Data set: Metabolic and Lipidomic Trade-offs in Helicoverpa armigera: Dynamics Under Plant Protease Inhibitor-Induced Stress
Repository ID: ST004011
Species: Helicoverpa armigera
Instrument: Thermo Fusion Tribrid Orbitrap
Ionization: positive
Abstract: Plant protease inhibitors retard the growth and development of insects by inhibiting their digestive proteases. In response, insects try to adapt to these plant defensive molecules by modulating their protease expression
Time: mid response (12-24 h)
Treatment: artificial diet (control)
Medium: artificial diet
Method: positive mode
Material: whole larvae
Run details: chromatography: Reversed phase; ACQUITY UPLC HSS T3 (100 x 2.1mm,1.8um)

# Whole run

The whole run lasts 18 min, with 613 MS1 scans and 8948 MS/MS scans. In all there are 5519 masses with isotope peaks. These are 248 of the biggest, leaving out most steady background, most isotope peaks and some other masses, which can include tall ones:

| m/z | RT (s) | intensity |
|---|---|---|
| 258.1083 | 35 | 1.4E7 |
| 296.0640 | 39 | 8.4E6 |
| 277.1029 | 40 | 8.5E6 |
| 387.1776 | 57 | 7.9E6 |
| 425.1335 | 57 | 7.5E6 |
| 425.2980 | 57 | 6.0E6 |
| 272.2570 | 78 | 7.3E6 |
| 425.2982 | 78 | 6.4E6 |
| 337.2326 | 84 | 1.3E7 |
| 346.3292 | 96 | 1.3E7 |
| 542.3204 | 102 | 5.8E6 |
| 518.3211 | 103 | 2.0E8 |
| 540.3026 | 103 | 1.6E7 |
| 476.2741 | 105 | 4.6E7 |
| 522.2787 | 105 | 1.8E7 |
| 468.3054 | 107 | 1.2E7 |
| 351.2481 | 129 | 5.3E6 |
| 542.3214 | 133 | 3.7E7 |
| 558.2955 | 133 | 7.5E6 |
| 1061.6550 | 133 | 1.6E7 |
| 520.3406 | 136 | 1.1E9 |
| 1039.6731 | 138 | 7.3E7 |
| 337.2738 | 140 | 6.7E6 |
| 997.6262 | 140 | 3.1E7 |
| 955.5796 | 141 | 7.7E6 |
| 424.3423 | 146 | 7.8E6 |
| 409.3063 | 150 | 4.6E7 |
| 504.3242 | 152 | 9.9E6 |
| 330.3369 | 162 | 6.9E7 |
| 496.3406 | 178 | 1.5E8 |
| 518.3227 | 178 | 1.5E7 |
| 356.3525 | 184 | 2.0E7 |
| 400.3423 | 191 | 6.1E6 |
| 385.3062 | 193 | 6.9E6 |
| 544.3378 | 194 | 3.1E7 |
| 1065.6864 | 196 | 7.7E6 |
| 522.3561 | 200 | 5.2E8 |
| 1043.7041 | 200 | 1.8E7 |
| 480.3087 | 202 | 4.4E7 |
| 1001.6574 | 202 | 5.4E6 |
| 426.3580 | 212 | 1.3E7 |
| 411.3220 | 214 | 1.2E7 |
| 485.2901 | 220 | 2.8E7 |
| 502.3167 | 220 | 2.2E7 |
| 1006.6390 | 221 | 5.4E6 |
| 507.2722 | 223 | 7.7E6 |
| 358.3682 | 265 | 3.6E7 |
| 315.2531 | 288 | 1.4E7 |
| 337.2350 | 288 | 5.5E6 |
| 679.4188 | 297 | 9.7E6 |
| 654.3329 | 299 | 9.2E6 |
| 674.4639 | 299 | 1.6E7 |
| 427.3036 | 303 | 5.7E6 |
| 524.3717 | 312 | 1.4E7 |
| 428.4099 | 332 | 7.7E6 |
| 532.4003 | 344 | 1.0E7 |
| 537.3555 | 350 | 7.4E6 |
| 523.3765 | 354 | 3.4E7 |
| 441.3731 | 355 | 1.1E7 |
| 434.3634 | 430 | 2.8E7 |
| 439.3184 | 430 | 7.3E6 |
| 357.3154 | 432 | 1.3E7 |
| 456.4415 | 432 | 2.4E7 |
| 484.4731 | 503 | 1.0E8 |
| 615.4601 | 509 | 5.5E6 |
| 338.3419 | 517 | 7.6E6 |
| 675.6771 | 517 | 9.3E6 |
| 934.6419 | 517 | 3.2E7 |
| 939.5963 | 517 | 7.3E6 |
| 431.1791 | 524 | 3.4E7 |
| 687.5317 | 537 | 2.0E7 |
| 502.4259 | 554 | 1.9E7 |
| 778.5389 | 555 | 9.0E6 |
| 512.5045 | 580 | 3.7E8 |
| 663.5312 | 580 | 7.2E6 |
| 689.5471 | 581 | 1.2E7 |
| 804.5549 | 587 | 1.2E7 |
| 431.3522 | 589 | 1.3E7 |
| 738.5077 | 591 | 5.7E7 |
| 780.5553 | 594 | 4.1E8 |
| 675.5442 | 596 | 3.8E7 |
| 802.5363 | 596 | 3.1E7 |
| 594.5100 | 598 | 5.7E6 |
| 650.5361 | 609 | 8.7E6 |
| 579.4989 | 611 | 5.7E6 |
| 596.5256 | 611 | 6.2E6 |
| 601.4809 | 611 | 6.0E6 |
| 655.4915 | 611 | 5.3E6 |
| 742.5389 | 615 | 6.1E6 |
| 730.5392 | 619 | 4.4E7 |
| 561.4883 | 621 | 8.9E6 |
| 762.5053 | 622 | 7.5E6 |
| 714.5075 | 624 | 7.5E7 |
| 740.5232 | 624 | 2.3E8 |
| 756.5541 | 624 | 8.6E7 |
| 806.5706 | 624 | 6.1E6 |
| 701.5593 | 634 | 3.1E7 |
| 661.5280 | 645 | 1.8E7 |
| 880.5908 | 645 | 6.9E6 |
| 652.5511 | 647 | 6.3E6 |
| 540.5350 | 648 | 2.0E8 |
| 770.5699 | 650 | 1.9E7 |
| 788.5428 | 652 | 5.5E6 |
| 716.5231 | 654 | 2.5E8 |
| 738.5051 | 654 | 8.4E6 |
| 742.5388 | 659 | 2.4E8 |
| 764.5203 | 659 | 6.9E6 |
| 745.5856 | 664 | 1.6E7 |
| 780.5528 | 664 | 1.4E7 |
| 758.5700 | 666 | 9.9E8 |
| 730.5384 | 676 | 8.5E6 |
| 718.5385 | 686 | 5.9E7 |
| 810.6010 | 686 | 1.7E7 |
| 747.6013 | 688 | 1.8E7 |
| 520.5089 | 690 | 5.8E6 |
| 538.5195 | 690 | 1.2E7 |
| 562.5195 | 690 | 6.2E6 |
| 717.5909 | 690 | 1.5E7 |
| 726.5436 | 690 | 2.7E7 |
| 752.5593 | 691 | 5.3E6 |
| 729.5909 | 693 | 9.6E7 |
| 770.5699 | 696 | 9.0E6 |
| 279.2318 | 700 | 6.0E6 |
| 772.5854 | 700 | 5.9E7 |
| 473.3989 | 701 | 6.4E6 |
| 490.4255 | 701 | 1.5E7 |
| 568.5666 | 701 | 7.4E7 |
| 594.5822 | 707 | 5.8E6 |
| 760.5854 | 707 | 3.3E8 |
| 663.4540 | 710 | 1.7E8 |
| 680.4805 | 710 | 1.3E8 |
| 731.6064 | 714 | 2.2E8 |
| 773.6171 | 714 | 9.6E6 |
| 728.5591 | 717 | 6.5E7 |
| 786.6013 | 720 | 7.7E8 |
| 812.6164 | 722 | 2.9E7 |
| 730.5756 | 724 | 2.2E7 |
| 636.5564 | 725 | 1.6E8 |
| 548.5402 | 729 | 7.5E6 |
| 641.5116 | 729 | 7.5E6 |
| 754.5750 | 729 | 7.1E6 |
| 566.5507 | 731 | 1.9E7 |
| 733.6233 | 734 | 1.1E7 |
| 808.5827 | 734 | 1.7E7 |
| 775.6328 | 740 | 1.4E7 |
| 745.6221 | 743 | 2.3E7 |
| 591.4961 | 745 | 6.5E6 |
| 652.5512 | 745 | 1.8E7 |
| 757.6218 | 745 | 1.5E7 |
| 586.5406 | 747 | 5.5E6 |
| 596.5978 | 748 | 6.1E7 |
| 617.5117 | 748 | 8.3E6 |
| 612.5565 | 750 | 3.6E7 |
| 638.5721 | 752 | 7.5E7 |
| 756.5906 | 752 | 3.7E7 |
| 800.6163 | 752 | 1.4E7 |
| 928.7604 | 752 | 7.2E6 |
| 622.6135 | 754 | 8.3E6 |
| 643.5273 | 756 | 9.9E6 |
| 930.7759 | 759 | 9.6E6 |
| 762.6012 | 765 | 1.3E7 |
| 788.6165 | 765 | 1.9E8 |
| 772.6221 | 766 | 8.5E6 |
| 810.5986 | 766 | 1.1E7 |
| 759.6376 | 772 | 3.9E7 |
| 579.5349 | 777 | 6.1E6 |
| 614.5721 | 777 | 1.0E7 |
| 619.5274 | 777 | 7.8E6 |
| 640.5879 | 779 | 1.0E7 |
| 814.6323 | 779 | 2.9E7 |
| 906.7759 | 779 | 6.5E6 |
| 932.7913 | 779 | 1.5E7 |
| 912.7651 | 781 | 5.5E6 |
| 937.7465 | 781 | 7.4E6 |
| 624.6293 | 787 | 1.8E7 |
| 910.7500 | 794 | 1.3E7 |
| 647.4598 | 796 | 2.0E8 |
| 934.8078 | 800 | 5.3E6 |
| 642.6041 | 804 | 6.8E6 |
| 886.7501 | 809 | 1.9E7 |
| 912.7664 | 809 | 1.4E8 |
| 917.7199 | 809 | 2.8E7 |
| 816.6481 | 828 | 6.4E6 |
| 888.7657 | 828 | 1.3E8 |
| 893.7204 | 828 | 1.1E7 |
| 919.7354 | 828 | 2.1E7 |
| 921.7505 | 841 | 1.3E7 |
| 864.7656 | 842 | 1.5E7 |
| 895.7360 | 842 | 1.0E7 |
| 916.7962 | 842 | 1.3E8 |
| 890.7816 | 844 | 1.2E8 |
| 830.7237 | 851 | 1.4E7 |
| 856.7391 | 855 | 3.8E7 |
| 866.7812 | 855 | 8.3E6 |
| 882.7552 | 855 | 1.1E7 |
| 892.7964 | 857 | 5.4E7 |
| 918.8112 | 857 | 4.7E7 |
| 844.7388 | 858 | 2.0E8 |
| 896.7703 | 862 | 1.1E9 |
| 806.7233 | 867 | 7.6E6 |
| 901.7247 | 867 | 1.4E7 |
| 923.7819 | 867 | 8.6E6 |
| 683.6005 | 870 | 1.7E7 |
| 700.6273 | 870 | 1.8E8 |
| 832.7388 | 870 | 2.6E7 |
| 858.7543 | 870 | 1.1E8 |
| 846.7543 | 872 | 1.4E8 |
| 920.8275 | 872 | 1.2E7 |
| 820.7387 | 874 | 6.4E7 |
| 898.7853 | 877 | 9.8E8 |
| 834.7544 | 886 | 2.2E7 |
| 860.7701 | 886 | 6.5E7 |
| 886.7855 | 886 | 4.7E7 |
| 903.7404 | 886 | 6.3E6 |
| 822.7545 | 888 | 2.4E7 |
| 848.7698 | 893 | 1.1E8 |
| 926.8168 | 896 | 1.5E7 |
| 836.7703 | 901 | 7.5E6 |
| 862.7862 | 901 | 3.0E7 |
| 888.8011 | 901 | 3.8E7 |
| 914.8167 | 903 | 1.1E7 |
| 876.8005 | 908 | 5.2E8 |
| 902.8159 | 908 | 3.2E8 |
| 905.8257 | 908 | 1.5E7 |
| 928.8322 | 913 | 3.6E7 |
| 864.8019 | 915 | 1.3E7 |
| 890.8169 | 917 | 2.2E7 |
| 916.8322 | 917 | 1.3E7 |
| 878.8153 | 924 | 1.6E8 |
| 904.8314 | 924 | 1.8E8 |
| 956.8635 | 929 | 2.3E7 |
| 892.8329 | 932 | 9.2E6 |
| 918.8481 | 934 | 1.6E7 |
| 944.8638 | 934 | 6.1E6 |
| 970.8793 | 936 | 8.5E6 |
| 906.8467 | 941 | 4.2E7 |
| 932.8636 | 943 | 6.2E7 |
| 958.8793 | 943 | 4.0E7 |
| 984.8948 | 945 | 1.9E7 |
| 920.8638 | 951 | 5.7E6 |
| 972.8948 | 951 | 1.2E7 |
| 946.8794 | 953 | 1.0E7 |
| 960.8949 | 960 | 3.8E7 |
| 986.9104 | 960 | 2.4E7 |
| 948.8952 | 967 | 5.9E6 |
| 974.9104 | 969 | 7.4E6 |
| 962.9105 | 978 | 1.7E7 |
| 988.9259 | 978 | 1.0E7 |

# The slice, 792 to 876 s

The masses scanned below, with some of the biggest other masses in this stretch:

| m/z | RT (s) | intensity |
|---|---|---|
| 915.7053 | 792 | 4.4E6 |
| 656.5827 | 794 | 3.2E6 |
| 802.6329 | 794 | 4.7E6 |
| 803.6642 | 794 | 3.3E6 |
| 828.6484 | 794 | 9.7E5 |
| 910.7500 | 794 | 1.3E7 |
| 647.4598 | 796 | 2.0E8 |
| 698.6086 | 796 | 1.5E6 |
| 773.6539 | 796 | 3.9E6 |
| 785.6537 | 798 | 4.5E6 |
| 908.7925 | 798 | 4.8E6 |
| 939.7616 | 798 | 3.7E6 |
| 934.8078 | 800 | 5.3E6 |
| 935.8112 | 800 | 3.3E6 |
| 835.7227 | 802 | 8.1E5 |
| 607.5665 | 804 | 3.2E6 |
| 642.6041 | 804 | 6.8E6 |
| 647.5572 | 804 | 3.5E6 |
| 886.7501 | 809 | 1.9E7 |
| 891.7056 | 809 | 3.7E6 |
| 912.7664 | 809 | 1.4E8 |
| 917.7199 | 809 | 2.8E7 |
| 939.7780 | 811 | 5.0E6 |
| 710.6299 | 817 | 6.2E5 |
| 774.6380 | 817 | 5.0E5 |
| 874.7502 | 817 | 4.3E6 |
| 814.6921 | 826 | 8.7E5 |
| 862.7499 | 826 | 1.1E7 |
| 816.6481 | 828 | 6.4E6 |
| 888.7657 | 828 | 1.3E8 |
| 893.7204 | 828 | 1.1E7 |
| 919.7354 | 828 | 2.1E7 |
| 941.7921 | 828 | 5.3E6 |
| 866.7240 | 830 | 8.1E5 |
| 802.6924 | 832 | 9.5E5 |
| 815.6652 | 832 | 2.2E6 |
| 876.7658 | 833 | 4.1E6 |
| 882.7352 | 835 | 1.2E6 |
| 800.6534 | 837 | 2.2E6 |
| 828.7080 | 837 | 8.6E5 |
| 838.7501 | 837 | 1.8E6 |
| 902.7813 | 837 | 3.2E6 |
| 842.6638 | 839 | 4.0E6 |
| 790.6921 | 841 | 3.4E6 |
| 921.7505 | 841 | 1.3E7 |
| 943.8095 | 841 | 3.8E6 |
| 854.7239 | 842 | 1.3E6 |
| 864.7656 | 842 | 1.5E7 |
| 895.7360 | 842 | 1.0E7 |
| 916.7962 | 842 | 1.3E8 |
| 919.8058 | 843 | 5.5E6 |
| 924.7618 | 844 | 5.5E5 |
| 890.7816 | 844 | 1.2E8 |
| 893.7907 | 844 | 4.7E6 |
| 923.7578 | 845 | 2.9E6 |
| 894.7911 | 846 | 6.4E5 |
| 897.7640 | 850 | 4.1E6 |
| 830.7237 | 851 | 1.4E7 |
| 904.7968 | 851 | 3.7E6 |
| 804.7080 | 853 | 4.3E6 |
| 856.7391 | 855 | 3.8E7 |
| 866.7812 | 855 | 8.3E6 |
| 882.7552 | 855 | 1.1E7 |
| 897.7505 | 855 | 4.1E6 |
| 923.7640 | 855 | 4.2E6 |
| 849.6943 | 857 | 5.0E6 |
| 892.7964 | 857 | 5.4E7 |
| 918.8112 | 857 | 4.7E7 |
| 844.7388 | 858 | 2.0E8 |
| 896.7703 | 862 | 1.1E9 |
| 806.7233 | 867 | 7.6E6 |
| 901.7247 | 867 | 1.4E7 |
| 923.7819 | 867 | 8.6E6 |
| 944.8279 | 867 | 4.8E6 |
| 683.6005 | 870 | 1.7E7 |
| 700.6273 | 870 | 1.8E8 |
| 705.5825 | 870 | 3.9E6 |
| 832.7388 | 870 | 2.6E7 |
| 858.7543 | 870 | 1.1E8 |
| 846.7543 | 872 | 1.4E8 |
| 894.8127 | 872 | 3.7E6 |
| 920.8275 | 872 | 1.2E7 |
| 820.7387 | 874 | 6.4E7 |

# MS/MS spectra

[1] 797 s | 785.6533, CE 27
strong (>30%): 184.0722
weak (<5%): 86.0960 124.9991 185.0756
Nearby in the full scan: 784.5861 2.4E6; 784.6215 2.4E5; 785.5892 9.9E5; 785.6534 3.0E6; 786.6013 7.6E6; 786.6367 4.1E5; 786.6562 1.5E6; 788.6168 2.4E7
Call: [M+H]+ of SM 40:2;O2, C45H89N2O6P.

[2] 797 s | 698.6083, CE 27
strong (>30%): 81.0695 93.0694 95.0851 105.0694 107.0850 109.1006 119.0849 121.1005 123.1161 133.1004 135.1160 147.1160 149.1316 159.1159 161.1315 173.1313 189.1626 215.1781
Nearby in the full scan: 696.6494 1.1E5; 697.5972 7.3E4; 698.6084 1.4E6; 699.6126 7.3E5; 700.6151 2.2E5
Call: C45H80NO4+; most likely C45H76O4 as [M+NH4]+. No structure assigned.

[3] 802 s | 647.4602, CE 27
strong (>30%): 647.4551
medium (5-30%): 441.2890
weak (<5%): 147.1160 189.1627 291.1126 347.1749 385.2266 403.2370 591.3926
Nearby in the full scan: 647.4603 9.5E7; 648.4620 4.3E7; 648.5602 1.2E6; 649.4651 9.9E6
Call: C42H64O3P+; most likely C42H63O3P as [M+H]+. No structure assigned. Class: Benzene and substituted derivatives.
Ranked candidates for C42H63O3P [M+H]+: Irgafos 168, CC(C)(C)c1ccc(OP(Oc2ccc(C(C)(C)C)cc2C(C)(C)C)Oc2ccc(C(C)(C)C)cc2C(C)(C)C)c(C(C)(C)C)c1, p=0.42; tris(3,5-ditert-butylphenyl) phosphite, CC(C)(C)c1cc(OP(Oc2cc(C(C)(C)C)cc(C(C)(C)C)c2)Oc2cc(C(C)(C)C)cc(C(C)(C)C)c2)cc(C(C)(C)C)c1, p=0.03; other, p=0.55

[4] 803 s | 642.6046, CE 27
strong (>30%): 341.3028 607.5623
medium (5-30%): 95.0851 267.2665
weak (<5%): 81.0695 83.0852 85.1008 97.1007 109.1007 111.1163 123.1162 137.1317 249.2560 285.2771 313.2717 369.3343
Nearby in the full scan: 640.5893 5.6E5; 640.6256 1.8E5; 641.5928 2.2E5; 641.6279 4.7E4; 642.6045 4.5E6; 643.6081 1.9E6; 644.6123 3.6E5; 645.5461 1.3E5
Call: [M+NH4]+ of DG 18:0_18:0, C39H76O5 (rule-based lipid annotation).

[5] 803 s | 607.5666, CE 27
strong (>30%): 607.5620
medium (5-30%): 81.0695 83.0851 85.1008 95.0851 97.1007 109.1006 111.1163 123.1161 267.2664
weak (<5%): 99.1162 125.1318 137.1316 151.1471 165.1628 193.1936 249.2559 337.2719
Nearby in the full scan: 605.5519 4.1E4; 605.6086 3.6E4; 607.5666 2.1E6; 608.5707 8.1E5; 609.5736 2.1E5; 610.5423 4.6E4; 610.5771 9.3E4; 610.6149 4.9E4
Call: Appears at about the same time as scan 4, and together they fit one molecule, C39H76O5, as [M+NH4]+ there and [M+H-H2O]+ here. That would make the ion C39H75O4+.

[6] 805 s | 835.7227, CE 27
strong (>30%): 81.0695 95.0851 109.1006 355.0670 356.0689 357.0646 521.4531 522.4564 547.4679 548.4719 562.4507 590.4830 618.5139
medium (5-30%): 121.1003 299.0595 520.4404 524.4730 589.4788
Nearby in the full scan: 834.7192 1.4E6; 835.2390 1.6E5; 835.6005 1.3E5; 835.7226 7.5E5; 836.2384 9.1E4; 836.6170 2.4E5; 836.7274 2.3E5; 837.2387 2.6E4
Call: Best ion formula, uncertain: C51H96NO7+. What was isolated is the M+1 isotope of that ion.

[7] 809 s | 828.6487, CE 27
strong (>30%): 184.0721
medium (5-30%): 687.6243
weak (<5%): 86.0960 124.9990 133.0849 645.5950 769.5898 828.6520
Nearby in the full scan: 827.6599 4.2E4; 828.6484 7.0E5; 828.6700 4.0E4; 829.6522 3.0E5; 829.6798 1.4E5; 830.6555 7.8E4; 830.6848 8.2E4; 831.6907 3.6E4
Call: Ion formula C47H91NO8P+; adduct and structure open. Class: Glycerophospholipids.

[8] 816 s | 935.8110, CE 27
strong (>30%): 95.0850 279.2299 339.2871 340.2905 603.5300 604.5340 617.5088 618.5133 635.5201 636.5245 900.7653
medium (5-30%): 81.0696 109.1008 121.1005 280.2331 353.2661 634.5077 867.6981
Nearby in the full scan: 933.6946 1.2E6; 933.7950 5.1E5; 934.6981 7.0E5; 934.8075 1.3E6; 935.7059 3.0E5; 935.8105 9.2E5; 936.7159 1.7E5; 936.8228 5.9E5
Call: Best ion formula, uncertain: C57H108NO8+. What was isolated is the M+1 isotope of that ion.

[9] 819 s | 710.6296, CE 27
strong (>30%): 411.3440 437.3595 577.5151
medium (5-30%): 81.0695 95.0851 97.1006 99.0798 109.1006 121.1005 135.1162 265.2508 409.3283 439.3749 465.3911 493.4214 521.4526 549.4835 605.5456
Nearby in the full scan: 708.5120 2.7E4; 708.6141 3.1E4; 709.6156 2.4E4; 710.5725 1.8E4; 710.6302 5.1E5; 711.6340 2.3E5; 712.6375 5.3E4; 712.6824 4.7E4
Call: triacylglycerol; TG 40:1; C43H80O6; [M+NH4]+.

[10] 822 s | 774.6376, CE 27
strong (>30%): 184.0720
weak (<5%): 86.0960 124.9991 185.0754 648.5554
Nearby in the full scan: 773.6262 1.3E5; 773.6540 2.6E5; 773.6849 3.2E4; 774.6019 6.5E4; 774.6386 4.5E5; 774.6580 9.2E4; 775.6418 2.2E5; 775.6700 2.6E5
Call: Level 3: PC O-36:1 | C44H88NO7P | [M+H]+. Sum composition; the individual chains are not resolved.

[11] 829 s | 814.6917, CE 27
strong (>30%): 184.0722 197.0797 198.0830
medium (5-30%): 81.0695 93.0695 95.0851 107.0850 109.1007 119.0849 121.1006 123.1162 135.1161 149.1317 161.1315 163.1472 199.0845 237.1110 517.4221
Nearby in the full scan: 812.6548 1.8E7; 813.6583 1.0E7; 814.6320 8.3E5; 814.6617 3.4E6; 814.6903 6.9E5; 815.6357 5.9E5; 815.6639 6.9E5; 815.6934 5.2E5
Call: Low-mass fragments fit 149.1317 C11H17+, 121.1006 C9H13+, 109.1007 C8H13+, 95.0851 C7H11+, 81.0695 C6H9+. The spectrum may be mixed.

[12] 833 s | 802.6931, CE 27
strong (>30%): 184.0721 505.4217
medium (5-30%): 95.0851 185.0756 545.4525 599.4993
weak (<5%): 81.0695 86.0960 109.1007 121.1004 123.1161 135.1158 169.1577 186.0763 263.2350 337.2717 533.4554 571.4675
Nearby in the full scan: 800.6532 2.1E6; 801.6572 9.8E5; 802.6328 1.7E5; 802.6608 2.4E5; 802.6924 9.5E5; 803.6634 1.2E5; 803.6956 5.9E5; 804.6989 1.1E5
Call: Level 3: TG 47:4 | C50H88O6 | [M+NH4]+. Only the total of carbons and double bonds is known.

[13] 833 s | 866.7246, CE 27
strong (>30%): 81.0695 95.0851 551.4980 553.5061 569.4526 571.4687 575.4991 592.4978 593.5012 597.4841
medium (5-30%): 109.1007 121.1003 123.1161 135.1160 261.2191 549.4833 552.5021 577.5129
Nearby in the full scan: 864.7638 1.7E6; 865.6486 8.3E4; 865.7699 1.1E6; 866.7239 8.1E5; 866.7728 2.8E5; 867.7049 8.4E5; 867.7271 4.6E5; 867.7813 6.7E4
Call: [M+NH4]+ of TG 52:7, C55H92O6 (rule-based lipid annotation). Only the total of carbons and double bonds is known.

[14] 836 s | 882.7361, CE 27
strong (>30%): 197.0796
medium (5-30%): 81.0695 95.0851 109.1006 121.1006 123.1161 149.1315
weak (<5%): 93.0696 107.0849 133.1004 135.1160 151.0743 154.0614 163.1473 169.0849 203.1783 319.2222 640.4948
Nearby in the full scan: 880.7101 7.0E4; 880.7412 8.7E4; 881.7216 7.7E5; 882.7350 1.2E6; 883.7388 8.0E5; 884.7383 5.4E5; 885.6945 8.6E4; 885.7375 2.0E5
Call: Likely Ubiquinol, COc1c(O)c(C)c(CC=C(C)CCC=C(C)CCC=C(C)CCC=C(C)CCC=C(C)CCC=C(C)CCC=C(C)CCC=C(C)CCC=C(C)CCC=C(C)C)c(O)c1OC (C59H92O4, [M+NH4]+). Class: Prenol lipids.
Ranked candidates for C59H92O4 [M+NH4]+: Ubiquinol, COc1c(O)c(C)c(CC=C(C)CCC=C(C)CCC=C(C)CCC=C(C)CCC=C(C)CCC=C(C)CCC=C(C)CCC=C(C)CCC=C(C)CCC=C(C)C)c(O)c1OC, p=0.72; other, p=0.28

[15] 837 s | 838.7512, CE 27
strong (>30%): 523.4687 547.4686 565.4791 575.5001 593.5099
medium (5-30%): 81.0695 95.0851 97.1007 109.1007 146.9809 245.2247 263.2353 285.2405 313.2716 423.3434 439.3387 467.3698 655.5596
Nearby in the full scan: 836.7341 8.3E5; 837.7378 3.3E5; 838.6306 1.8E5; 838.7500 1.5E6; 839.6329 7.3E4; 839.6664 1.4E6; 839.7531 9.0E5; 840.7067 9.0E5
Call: Ion formula C51H100NO7+; adduct and structure open. Class: Glycerolipids.

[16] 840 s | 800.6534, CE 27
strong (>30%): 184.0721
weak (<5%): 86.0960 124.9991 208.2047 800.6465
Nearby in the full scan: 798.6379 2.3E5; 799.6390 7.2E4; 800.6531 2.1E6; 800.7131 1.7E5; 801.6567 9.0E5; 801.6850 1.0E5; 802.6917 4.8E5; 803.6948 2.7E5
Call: C46H91NO7P+; most likely C46H90NO7P as [M+H]+. No structure assigned. Class: Glycerophospholipids.

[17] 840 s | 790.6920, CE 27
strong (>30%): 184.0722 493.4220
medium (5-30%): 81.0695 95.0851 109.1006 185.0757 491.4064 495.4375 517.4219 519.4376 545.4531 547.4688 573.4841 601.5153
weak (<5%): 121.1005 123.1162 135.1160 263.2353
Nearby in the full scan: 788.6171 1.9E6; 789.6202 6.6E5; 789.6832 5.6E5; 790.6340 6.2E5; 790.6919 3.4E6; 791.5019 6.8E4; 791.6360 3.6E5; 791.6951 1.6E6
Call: Lipid: TG 46:3 (C49H88O6, [M+NH4]+).

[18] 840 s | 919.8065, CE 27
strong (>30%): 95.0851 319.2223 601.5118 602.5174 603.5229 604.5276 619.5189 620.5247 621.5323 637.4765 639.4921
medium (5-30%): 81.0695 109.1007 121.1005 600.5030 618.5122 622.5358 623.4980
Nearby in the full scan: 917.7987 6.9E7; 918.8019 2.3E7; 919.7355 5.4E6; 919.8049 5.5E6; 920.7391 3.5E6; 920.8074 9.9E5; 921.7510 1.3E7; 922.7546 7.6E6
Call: Best ion formula, uncertain: C56H107N2O7+. This ion alone may not settle the call.

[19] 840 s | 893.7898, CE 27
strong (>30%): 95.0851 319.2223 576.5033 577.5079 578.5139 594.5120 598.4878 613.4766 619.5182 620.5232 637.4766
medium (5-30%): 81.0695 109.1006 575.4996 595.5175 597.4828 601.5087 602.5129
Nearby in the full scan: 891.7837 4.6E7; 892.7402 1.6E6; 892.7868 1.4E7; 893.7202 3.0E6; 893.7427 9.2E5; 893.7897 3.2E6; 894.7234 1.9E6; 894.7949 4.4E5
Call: Ion formula C54H105N2O7+; adduct and structure open. This ion alone may not settle the call. The spectrum may be mixed.

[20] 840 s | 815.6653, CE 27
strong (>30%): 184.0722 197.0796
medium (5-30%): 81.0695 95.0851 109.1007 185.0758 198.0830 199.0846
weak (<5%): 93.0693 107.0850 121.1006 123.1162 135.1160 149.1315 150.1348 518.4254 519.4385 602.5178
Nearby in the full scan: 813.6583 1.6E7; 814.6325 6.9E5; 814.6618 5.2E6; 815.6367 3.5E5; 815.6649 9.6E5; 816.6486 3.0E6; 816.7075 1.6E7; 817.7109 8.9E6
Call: Tentatively the lipid PC O-38:3 (C46H88NO7P, [M+NH4]+). This ion alone may not settle the call.

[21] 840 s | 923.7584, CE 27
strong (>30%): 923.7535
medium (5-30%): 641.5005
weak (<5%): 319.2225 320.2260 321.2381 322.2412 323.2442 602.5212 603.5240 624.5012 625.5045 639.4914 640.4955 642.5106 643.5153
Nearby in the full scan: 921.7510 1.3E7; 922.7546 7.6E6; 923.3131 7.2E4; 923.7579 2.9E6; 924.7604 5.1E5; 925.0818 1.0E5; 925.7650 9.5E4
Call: Ion formula C61H99N2O4+; adduct and structure open. This ion alone may not settle the call.

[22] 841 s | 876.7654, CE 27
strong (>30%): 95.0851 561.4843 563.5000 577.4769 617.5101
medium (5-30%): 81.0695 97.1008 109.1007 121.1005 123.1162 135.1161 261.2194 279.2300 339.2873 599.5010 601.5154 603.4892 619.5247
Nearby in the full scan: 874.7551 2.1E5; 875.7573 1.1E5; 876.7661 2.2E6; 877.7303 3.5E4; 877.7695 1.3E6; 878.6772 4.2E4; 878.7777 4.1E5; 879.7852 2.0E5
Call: Best ion formula, uncertain: C54H102NO7+.

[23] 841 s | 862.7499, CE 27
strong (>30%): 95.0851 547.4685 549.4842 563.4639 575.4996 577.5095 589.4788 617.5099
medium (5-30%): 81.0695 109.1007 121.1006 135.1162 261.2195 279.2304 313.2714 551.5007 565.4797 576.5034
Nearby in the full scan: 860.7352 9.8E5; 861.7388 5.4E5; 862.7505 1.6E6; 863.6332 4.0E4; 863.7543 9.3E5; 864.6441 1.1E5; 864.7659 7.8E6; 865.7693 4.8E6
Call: Best ion formula, uncertain: C53H100NO7+.

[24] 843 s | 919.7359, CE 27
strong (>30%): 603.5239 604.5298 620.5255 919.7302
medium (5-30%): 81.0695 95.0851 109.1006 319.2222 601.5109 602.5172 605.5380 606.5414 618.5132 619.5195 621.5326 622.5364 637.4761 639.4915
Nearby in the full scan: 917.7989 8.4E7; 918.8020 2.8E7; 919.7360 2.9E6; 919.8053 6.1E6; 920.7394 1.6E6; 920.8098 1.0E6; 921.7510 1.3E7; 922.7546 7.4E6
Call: Best ion formula, uncertain: C57H100NaO7+. The spectrum may be mixed.

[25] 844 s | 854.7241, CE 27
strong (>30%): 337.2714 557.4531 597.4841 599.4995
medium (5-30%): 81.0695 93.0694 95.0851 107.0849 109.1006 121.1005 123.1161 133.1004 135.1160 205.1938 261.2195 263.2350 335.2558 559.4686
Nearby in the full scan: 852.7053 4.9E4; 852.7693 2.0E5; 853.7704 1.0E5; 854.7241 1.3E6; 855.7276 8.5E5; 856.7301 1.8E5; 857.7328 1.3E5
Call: Level 3: TG 51:6 | C54H92O6 | [M+NH4]+. Only the total of carbons and double bonds is known.

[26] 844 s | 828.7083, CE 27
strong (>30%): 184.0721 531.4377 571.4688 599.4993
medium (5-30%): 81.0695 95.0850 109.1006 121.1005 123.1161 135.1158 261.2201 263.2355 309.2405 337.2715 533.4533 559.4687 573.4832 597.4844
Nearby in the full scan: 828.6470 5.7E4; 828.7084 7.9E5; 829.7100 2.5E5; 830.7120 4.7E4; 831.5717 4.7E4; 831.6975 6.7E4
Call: [M+NH4]+ of TG 49:5, C52H90O6 (rule-based lipid annotation). Sum composition; the individual chains are not resolved.

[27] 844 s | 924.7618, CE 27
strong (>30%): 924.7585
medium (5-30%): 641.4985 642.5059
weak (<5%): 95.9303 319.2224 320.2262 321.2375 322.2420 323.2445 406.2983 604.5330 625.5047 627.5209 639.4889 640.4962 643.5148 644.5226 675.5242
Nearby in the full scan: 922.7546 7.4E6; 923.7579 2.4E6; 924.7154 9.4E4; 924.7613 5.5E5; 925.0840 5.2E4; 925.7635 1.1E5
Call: Ion formula C56H103NNaO7+; adduct and structure open. This ion alone may not settle the call.

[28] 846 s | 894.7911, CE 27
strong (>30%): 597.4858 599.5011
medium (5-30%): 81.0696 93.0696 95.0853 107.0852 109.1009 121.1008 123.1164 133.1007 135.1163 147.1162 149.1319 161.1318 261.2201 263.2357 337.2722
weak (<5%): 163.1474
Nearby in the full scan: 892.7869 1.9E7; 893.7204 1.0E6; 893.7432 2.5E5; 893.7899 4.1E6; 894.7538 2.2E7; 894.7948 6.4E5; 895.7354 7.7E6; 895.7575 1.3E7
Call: Low-mass fragments fit 135.1163 C10H15+, 121.1008 C9H13+, 109.1009 C8H13+, 95.0853 C7H11+, 81.0696 C6H9+. The spectrum may be mixed.

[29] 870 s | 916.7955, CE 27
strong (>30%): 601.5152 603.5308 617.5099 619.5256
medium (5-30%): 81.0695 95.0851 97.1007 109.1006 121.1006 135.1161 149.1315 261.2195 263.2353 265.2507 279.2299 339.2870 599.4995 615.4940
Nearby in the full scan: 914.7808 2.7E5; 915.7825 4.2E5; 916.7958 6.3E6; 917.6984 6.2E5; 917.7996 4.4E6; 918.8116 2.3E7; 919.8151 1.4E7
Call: Best ion formula, uncertain: C57H106NO7+.

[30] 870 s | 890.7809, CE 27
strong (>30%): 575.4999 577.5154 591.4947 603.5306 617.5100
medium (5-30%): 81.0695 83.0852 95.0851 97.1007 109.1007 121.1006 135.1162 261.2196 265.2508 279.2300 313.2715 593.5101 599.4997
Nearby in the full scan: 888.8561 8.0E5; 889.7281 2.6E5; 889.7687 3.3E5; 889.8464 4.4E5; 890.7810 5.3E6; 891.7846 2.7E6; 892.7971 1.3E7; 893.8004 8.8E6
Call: Best ion formula, uncertain: C55H104NO7+.

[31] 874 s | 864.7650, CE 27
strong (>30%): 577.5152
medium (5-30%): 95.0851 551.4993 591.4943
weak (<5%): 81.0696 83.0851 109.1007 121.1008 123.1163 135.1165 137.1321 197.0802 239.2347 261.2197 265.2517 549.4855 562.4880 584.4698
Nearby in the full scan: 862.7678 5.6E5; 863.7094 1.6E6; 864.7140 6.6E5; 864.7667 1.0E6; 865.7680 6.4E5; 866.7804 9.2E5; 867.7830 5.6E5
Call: Best ion formula, uncertain: C53H102NO7+.

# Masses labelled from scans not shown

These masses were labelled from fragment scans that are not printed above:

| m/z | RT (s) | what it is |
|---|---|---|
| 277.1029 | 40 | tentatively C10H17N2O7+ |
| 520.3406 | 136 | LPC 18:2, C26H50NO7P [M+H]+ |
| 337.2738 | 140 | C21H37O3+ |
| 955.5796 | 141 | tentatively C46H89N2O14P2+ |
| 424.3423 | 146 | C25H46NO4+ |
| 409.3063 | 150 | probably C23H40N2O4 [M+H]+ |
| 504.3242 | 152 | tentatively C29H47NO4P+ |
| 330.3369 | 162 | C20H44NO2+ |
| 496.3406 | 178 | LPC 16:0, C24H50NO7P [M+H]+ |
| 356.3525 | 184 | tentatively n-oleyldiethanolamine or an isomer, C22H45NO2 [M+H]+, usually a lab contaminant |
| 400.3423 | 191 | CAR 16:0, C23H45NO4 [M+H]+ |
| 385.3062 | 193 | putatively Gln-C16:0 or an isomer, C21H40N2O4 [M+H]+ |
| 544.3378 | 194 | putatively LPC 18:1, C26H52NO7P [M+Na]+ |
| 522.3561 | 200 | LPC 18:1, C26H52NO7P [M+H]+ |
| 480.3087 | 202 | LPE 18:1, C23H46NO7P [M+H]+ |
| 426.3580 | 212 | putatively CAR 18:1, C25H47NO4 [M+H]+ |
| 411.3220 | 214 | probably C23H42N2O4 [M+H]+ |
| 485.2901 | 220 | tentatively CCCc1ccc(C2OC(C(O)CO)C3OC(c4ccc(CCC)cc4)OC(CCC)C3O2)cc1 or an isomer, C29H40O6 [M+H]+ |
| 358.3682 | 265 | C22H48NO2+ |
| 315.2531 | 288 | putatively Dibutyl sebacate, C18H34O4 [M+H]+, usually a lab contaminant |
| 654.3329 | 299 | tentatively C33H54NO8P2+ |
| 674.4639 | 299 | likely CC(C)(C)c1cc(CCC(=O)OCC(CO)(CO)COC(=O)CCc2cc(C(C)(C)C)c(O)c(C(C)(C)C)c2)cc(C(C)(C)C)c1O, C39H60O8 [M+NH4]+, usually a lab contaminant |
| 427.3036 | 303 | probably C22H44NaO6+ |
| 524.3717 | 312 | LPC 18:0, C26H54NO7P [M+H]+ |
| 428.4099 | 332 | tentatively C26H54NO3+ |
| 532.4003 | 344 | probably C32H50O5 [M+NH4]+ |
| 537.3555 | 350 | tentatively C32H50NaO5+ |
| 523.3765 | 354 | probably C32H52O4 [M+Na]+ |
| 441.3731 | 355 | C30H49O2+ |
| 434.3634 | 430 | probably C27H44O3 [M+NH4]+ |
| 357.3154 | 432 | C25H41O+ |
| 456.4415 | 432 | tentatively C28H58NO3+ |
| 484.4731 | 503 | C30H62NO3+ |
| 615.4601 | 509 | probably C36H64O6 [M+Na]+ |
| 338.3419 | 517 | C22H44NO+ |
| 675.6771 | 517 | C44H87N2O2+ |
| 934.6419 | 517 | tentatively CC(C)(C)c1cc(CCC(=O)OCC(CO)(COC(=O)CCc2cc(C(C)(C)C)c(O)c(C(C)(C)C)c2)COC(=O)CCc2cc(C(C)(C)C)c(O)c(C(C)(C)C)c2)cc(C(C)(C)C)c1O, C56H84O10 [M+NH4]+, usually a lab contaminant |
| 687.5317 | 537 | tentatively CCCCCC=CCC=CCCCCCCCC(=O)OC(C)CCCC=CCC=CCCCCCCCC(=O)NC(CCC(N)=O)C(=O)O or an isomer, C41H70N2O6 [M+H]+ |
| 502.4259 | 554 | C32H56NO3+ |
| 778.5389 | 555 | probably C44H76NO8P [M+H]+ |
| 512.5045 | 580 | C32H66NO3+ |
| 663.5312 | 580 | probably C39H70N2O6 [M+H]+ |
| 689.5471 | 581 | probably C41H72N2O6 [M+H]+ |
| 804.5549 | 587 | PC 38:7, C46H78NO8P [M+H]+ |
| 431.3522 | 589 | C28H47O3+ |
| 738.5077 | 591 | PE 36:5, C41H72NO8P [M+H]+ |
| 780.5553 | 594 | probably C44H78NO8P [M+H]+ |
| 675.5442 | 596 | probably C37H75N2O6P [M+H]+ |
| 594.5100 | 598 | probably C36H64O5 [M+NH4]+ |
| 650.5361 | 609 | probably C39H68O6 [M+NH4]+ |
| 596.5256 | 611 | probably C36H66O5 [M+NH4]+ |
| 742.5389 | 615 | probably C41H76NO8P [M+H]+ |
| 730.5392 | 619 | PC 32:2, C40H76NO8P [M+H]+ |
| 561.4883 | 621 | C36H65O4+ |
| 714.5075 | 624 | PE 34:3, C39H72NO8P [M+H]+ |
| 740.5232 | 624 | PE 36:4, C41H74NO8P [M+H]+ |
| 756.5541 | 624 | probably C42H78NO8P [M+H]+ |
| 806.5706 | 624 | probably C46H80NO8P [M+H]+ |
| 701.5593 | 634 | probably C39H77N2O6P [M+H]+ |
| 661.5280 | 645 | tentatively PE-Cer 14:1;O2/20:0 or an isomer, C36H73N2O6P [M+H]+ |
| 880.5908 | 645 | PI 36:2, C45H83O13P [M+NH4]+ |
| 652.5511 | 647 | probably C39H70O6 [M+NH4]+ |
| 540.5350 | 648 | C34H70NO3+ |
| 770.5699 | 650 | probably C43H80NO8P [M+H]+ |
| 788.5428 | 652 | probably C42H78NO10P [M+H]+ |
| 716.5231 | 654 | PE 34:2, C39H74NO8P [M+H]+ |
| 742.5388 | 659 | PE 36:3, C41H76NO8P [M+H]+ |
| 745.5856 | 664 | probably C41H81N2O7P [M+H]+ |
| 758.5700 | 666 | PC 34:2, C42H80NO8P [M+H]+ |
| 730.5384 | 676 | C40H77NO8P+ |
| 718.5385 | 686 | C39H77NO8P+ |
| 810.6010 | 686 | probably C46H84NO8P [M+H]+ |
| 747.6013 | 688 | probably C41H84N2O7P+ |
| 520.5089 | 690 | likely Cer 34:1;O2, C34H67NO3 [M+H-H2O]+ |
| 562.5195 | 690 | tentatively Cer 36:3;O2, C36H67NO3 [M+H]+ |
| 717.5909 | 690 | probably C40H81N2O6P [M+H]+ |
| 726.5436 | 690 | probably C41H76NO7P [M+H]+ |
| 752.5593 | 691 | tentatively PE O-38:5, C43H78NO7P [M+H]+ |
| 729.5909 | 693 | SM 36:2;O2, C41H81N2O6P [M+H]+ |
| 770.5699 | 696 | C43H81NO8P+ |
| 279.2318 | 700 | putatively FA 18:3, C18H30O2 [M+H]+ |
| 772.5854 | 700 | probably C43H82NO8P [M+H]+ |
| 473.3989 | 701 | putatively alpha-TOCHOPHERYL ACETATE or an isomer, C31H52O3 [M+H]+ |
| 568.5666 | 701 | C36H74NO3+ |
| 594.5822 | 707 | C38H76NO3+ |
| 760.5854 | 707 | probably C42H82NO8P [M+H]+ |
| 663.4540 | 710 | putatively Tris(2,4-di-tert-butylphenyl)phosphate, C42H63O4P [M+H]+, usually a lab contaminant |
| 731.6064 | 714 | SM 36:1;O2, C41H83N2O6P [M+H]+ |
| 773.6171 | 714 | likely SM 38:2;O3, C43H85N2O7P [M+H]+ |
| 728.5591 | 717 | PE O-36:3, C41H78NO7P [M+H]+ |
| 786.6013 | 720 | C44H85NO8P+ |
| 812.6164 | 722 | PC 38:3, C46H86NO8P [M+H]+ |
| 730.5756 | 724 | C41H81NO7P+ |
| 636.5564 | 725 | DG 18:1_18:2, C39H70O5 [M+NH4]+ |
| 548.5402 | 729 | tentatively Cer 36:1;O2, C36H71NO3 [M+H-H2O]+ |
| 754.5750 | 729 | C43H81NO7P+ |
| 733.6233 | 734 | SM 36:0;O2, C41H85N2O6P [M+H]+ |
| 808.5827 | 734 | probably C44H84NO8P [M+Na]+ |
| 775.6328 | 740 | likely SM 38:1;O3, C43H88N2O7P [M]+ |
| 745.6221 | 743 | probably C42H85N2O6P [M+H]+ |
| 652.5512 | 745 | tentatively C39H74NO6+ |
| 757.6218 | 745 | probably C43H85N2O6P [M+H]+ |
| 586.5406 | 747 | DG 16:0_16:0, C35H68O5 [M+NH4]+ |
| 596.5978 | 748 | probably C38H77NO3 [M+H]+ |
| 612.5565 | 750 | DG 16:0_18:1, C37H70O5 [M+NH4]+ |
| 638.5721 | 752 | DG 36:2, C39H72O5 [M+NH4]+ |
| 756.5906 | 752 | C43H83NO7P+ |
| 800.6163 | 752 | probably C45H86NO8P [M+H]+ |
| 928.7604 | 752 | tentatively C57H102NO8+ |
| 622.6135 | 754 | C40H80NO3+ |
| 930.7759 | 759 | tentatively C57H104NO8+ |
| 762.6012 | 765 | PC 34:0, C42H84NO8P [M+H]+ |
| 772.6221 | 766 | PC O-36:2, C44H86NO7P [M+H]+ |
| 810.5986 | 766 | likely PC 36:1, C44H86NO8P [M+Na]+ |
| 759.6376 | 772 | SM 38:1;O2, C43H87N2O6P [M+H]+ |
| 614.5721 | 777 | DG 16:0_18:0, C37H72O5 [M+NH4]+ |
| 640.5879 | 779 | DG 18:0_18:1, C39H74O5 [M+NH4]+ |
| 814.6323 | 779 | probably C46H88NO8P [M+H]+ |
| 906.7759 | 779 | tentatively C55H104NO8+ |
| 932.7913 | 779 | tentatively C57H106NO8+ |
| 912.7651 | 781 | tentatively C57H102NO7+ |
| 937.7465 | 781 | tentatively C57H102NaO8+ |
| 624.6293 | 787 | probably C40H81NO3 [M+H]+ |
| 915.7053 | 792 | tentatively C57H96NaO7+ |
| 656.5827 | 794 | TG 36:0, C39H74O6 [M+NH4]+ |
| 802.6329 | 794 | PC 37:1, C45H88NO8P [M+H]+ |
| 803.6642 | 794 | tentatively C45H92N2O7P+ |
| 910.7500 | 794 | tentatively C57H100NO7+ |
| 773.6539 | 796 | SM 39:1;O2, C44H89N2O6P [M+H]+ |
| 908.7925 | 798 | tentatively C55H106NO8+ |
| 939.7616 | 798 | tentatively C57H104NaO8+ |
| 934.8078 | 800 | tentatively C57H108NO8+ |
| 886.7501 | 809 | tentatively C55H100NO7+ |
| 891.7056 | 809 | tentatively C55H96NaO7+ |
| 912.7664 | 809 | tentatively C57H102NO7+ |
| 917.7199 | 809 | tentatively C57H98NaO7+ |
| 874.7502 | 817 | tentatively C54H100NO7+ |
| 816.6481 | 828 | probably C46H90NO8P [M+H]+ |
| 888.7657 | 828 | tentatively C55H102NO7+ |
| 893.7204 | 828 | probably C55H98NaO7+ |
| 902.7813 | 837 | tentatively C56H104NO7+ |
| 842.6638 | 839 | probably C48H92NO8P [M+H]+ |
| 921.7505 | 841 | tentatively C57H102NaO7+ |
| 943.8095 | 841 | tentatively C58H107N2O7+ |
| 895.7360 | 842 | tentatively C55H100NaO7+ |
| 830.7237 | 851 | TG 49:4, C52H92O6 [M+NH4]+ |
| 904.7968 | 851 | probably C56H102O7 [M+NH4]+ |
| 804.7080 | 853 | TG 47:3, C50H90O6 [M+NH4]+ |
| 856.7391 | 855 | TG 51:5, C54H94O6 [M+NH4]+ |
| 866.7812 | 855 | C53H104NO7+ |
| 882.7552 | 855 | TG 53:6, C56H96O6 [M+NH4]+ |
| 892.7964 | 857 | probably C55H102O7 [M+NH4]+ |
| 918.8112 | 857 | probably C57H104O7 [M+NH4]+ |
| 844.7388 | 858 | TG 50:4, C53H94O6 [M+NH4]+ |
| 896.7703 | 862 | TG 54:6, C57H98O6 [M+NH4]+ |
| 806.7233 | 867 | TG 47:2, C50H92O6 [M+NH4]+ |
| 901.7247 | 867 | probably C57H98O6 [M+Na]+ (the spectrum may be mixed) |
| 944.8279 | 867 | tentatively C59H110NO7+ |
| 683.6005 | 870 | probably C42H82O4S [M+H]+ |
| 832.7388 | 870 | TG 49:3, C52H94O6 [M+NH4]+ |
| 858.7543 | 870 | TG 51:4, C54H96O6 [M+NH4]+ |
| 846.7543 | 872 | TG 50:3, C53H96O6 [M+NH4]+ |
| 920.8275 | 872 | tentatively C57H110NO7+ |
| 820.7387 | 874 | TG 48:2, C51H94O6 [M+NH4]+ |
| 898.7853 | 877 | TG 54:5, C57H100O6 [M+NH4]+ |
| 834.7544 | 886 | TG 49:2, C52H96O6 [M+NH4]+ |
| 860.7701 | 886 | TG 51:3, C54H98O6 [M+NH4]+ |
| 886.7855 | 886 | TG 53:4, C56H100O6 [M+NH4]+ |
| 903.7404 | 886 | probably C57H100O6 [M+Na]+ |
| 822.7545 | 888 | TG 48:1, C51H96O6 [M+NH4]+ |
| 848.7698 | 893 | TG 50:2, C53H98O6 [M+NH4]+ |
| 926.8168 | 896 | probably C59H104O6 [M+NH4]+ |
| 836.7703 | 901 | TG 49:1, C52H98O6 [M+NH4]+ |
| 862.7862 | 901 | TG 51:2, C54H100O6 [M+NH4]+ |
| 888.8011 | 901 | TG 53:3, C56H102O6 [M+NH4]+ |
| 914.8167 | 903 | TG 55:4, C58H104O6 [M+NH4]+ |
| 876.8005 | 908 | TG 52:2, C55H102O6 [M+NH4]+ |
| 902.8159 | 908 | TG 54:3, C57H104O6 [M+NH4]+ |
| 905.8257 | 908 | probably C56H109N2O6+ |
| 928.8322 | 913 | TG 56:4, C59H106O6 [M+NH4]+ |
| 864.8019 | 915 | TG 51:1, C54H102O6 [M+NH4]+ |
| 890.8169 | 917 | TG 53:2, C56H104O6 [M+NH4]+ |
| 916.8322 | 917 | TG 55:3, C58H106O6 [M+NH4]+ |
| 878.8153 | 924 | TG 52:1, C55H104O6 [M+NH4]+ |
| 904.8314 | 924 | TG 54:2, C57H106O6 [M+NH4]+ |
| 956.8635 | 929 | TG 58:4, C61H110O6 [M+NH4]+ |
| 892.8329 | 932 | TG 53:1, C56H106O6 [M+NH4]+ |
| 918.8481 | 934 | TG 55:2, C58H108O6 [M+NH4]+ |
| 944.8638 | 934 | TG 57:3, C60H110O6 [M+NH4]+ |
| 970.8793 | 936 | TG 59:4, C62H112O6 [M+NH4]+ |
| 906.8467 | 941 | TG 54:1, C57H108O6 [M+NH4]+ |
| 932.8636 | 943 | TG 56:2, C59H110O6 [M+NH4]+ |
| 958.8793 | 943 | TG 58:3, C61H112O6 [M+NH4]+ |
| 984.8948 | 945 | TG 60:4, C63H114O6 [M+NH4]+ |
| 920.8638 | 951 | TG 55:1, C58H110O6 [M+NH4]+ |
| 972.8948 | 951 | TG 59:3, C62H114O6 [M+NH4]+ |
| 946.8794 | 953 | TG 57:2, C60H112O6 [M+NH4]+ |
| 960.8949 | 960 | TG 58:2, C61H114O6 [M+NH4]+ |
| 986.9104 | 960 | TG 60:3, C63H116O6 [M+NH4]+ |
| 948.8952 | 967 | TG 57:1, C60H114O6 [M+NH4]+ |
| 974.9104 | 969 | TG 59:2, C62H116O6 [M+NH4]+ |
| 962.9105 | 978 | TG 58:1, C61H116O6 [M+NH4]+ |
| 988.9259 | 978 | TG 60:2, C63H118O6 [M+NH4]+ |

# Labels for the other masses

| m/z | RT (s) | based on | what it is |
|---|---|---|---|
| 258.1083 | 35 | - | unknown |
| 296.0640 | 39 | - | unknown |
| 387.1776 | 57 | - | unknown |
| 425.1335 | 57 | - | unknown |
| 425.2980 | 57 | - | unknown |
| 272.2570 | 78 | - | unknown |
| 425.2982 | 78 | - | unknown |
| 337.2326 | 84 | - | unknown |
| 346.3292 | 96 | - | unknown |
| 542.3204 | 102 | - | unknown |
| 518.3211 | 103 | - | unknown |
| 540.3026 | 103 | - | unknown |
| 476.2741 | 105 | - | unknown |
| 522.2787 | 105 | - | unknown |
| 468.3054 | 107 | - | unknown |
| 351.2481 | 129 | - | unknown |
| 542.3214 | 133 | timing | probably [M+Na]+ of the molecule that gives 520.3406 (LPC 18:2) |
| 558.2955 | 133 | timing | probably [M+K]+ of the molecule that gives 520.3406 (LPC 18:2) |
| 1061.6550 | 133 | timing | probably [2M+Na]+ of the molecule that gives 520.3406 (LPC 18:2) |
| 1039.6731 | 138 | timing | probably [2M+H]+ of the molecule that gives 520.3406 (LPC 18:2) |
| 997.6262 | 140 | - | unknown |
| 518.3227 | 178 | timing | probably [M+Na]+ of the molecule that gives 496.3406 (LPC 16:0) |
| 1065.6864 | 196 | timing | probably [2M+Na]+ of the molecule that gives 522.3561 (LPC 18:1) |
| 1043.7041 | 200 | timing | probably [2M+H]+ of the molecule that gives 522.3561 (LPC 18:1) |
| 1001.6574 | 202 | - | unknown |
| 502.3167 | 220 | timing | probably [M+NH4]+ of the molecule that gives 485.2901 (C29H40O6) |
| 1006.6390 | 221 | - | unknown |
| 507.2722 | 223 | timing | probably [M+Na]+ of the molecule that gives 485.2901 (C29H40O6) |
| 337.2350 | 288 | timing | probably [M+Na]+ of the molecule that gives 315.2531 (putatively Dibutyl sebacate), usually a lab contaminant |
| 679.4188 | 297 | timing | probably [M+Na]+ of the molecule that gives 674.4639 (C39H60O8), usually a lab contaminant |
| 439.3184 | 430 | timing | probably [M+Na]+ of the molecule that gives 434.3634 (C27H44O3) |
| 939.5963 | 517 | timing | probably [M+Na]+ of the molecule that gives 934.6419 (C56H84O10), usually a lab contaminant |
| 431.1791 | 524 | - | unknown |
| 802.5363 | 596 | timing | probably [M+Na]+ of the molecule that gives 780.5553 (C44H78NO8P) |
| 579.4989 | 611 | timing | probably [M+H]+ of the molecule that gives 596.5256 (C36H66O5) |
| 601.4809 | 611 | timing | probably [M+Na]+ of the molecule that gives 596.5256 (C36H66O5) |
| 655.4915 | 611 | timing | probably [M+Na]+ of the molecule that gives 650.5361 (C39H68O6) |
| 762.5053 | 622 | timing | probably [M+Na]+ of the molecule that gives 740.5232 (PE 36:4) |
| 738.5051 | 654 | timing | probably [M+Na]+ of the molecule that gives 716.5231 (PE 34:2) |
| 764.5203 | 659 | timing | probably [M+Na]+ of the molecule that gives 742.5388 (PE 36:3) |
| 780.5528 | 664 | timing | probably [M+Na]+ of the molecule that gives 758.5700 (PC 34:2) |
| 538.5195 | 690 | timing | probably [M+H]+ of the molecule that gives 520.5089 (likely Cer 34:1;O2) |
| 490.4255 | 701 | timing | probably [M+NH4]+ of the molecule that gives 473.3989 (putatively alpha-TOCHOPHERYL ACETATE or an isomer) |
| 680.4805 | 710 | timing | probably [M+NH4]+ of the molecule that gives 663.4540 (putatively Tris(2,4-di-tert-butylphenyl)phosphate), usually a lab contaminant |
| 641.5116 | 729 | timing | probably [M+Na]+ of the molecule that gives 636.5564 (DG 18:1_18:2) |
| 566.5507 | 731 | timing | probably [M+H]+ of the molecule that gives 548.5402 (tentatively Cer 36:1;O2) |
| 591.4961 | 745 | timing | probably [M+Na]+ of the molecule that gives 586.5406 (DG 16:0_16:0) |
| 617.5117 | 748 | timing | probably [M+Na]+ of the molecule that gives 612.5565 (DG 16:0_18:1) |
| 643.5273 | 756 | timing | probably [M+Na]+ of the molecule that gives 638.5721 (DG 36:2) |
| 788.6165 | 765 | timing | probably [M+H]+ of the molecule that gives 810.5986 (likely PC 36:1) |
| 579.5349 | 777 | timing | probably [M+H-H2O]+ of the molecule that gives 614.5721 (DG 16:0_18:0) |
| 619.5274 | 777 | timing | probably [M+Na]+ of the molecule that gives 614.5721 (DG 16:0_18:0) |
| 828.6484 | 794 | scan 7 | C47H91NO8P+ |
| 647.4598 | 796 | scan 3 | probably C42H63O3P [M+H]+ |
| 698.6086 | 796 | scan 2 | probably C45H76O4 [M+NH4]+ |
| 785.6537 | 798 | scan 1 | SM 40:2;O2, C45H89N2O6P [M+H]+ |
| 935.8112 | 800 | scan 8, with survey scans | probably an isotope peak of 934.8078 |
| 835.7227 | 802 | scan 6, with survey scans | probably an isotope peak of 834.7191 |
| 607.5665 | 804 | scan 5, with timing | probably [M+H-H2O]+ of the molecule that gives 642.6041 (DG 18:0_18:0) |
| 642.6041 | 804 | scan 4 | DG 18:0_18:0, C39H76O5 [M+NH4]+ |
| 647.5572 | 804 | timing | probably [M+Na]+ of the molecule that gives 642.6041 (DG 18:0_18:0) |
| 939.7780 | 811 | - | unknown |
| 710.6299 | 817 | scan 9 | TG 40:1, C43H80O6 [M+NH4]+ |
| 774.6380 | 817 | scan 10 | PC O-36:1, C44H88NO7P [M+H]+ |
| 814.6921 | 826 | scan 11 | unknown |
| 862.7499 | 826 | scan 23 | tentatively C53H100NO7+ |
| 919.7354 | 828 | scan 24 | tentatively C57H100NaO7+ (the spectrum may be mixed) |
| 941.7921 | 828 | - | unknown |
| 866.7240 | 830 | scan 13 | TG 52:7, C55H92O6 [M+NH4]+ |
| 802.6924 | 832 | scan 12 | TG 47:4, C50H88O6 [M+NH4]+ |
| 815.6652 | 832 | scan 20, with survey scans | probably an isotope peak of 812.6553, and not the ion that its scan alone suggests |
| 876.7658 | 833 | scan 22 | tentatively C54H102NO7+ |
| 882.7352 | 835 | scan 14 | likely Ubiquinol, C59H92O4 [M+NH4]+ |
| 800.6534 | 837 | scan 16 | probably C46H90NO7P [M+H]+ |
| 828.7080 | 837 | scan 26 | TG 49:5, C52H90O6 [M+NH4]+ |
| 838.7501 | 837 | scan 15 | C51H100NO7+ |
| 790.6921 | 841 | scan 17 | TG 46:3, C49H88O6 [M+NH4]+ |
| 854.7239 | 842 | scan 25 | TG 51:6, C54H92O6 [M+NH4]+ |
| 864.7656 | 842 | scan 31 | tentatively C53H102NO7+ |
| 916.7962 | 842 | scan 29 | tentatively C57H106NO7+ |
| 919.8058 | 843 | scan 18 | tentatively C56H107N2O7+ |
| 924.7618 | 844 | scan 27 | probably C56H103NNaO7+ |
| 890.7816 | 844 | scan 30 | tentatively C55H104NO7+ |
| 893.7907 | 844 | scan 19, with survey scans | probably an isotope peak of 890.7816, and not the ion that its scan alone suggests |
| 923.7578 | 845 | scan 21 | probably C61H99N2O4+ |
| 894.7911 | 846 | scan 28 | unknown |
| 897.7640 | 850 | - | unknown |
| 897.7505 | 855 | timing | probably [M+Na]+ of the molecule that gives 892.7964 (C55H102O7) |
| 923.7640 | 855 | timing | probably [M+Na]+ of the molecule that gives 918.8112 (C57H104O7) |
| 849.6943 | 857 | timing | probably [M+Na]+ of the molecule that gives 844.7388 (TG 50:4) |
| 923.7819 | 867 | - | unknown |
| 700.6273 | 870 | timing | probably [M+NH4]+ of the molecule that gives 683.6005 (C42H82O4S) |
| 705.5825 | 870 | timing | probably [M+Na]+ of the molecule that gives 683.6005 (C42H82O4S) |
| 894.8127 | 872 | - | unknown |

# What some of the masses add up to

- At 136 s, 5 masses probably come from one molecule, LPC 18:2 (C26H50NO7P): 520.3406 [M+H]+, 542.3214 [M+Na]+, 558.2955 [M+K]+, 1039.6731 [2M+H]+ and 1061.6550 [2M+Na]+.
- At 178 s, 2 masses probably come from one molecule, LPC 16:0 (C24H50NO7P): 496.3406 [M+H]+ and 518.3227 [M+Na]+.
- At 200 s, 3 masses probably come from one molecule, LPC 18:1 (C26H52NO7P): 522.3561 [M+H]+, 1043.7041 [2M+H]+ and 1065.6864 [2M+Na]+.
- At 220 s, 3 masses probably come from one molecule, tentatively CCCc1ccc(C2OC(C(O)CO)C3OC(c4ccc(CCC)cc4)OC(CCC)C3O2)cc1 or an isomer (C29H40O6): 485.2901 [M+H]+, 507.2722 [M+Na]+ and 502.3167 [M+NH4]+.
- At 288 s, 2 masses probably come from one molecule, putatively Dibutyl sebacate (C18H34O4), usually a lab contaminant: 315.2531 [M+H]+ and 337.2350 [M+Na]+.
- At 299 s, 2 masses probably come from one molecule, likely CC(C)(C)c1cc(CCC(=O)OCC(CO)(CO)COC(=O)CCc2cc(C(C)(C)C)c(O)c(C(C)(C)C)c2)cc(C(C)(C)C)c1O (C39H60O8), usually a lab contaminant: 674.4639 [M+NH4]+ and 679.4188 [M+Na]+.
- At 430 s, 2 masses probably come from one molecule, C27H44O3: 434.3634 [M+NH4]+ and 439.3184 [M+Na]+.
- At 517 s, 2 masses probably come from one molecule, tentatively CC(C)(C)c1cc(CCC(=O)OCC(CO)(COC(=O)CCc2cc(C(C)(C)C)c(O)c(C(C)(C)C)c2)COC(=O)CCc2cc(C(C)(C)C)c(O)c(C(C)(C)C)c2)cc(C(C)(C)C)c1O (C56H84O10), usually a lab contaminant: 934.6419 [M+NH4]+ and 939.5963 [M+Na]+.
- At 594 s, 2 masses probably come from one molecule, C44H78NO8P: 780.5553 [M+H]+ and 802.5363 [M+Na]+.
- At 609 s, 2 masses probably come from one molecule, C39H68O6: 650.5361 [M+NH4]+ and 655.4915 [M+Na]+.
- At 611 s, 3 masses probably come from one molecule, C36H66O5: 596.5256 [M+NH4]+, 579.4989 [M+H]+ and 601.4809 [M+Na]+.
- At 624 s, 2 masses probably come from one molecule, PE 36:4 (C41H74NO8P): 740.5232 [M+H]+ and 762.5053 [M+Na]+.
- At 654 s, 2 masses probably come from one molecule, PE 34:2 (C39H74NO8P): 716.5231 [M+H]+ and 738.5051 [M+Na]+.
- At 659 s, 2 masses probably come from one molecule, PE 36:3 (C41H76NO8P): 742.5388 [M+H]+ and 764.5203 [M+Na]+.
- At 666 s, 2 masses probably come from one molecule, PC 34:2 (C42H80NO8P): 758.5700 [M+H]+ and 780.5528 [M+Na]+.
- At 690 s, 2 masses probably come from one molecule, likely Cer 34:1;O2 (C34H67NO3): 520.5089 [M+H-H2O]+ and 538.5195 [M+H]+.
- At 701 s, 2 masses probably come from one molecule, putatively alpha-TOCHOPHERYL ACETATE or an isomer (C31H52O3): 473.3989 [M+H]+ and 490.4255 [M+NH4]+.
- At 710 s, 2 masses probably come from one molecule, putatively Tris(2,4-di-tert-butylphenyl)phosphate (C42H63O4P), usually a lab contaminant: 663.4540 [M+H]+ and 680.4805 [M+NH4]+.
- At 725 s, 2 masses probably come from one molecule, DG 18:1_18:2 (C39H70O5): 636.5564 [M+NH4]+ and 641.5116 [M+Na]+.
- At 729 s, 2 masses probably come from one molecule, tentatively Cer 36:1;O2 (C36H71NO3): 548.5402 [M+H-H2O]+ and 566.5507 [M+H]+.
- At 747 s, 2 masses probably come from one molecule, DG 16:0_16:0 (C35H68O5): 586.5406 [M+NH4]+ and 591.4961 [M+Na]+.
- At 750 s, 2 masses probably come from one molecule, DG 16:0_18:1 (C37H70O5): 612.5565 [M+NH4]+ and 617.5117 [M+Na]+.
- At 752 s, 2 masses probably come from one molecule, DG 36:2 (C39H72O5): 638.5721 [M+NH4]+ and 643.5273 [M+Na]+.
- At 766 s, 2 masses probably come from one molecule, likely PC 36:1 (C44H86NO8P): 810.5986 [M+Na]+ and 788.6165 [M+H]+.
- At 777 s, 3 masses probably come from one molecule, DG 16:0_18:0 (C37H72O5): 614.5721 [M+NH4]+, 619.5274 [M+Na]+ and 579.5349 [M+H-H2O]+.
- At 804 s, 3 masses probably come from one molecule, DG 18:0_18:0 (C39H76O5): 642.6041 [M+NH4]+, 647.5572 [M+Na]+ and 607.5665 [M+H-H2O]+.
- At 857 s, 2 masses probably come from one molecule, C55H102O7: 892.7964 [M+NH4]+ and 897.7505 [M+Na]+.
- At 857 s, 2 masses probably come from one molecule, C57H104O7: 918.8112 [M+NH4]+ and 923.7640 [M+Na]+.
- At 858 s, 2 masses probably come from one molecule, TG 50:4 (C53H94O6): 844.7388 [M+NH4]+ and 849.6943 [M+Na]+.
- At 870 s, 3 masses probably come from one molecule, C42H82O4S: 683.6005 [M+H]+, 705.5825 [M+Na]+ and 700.6273 [M+NH4]+.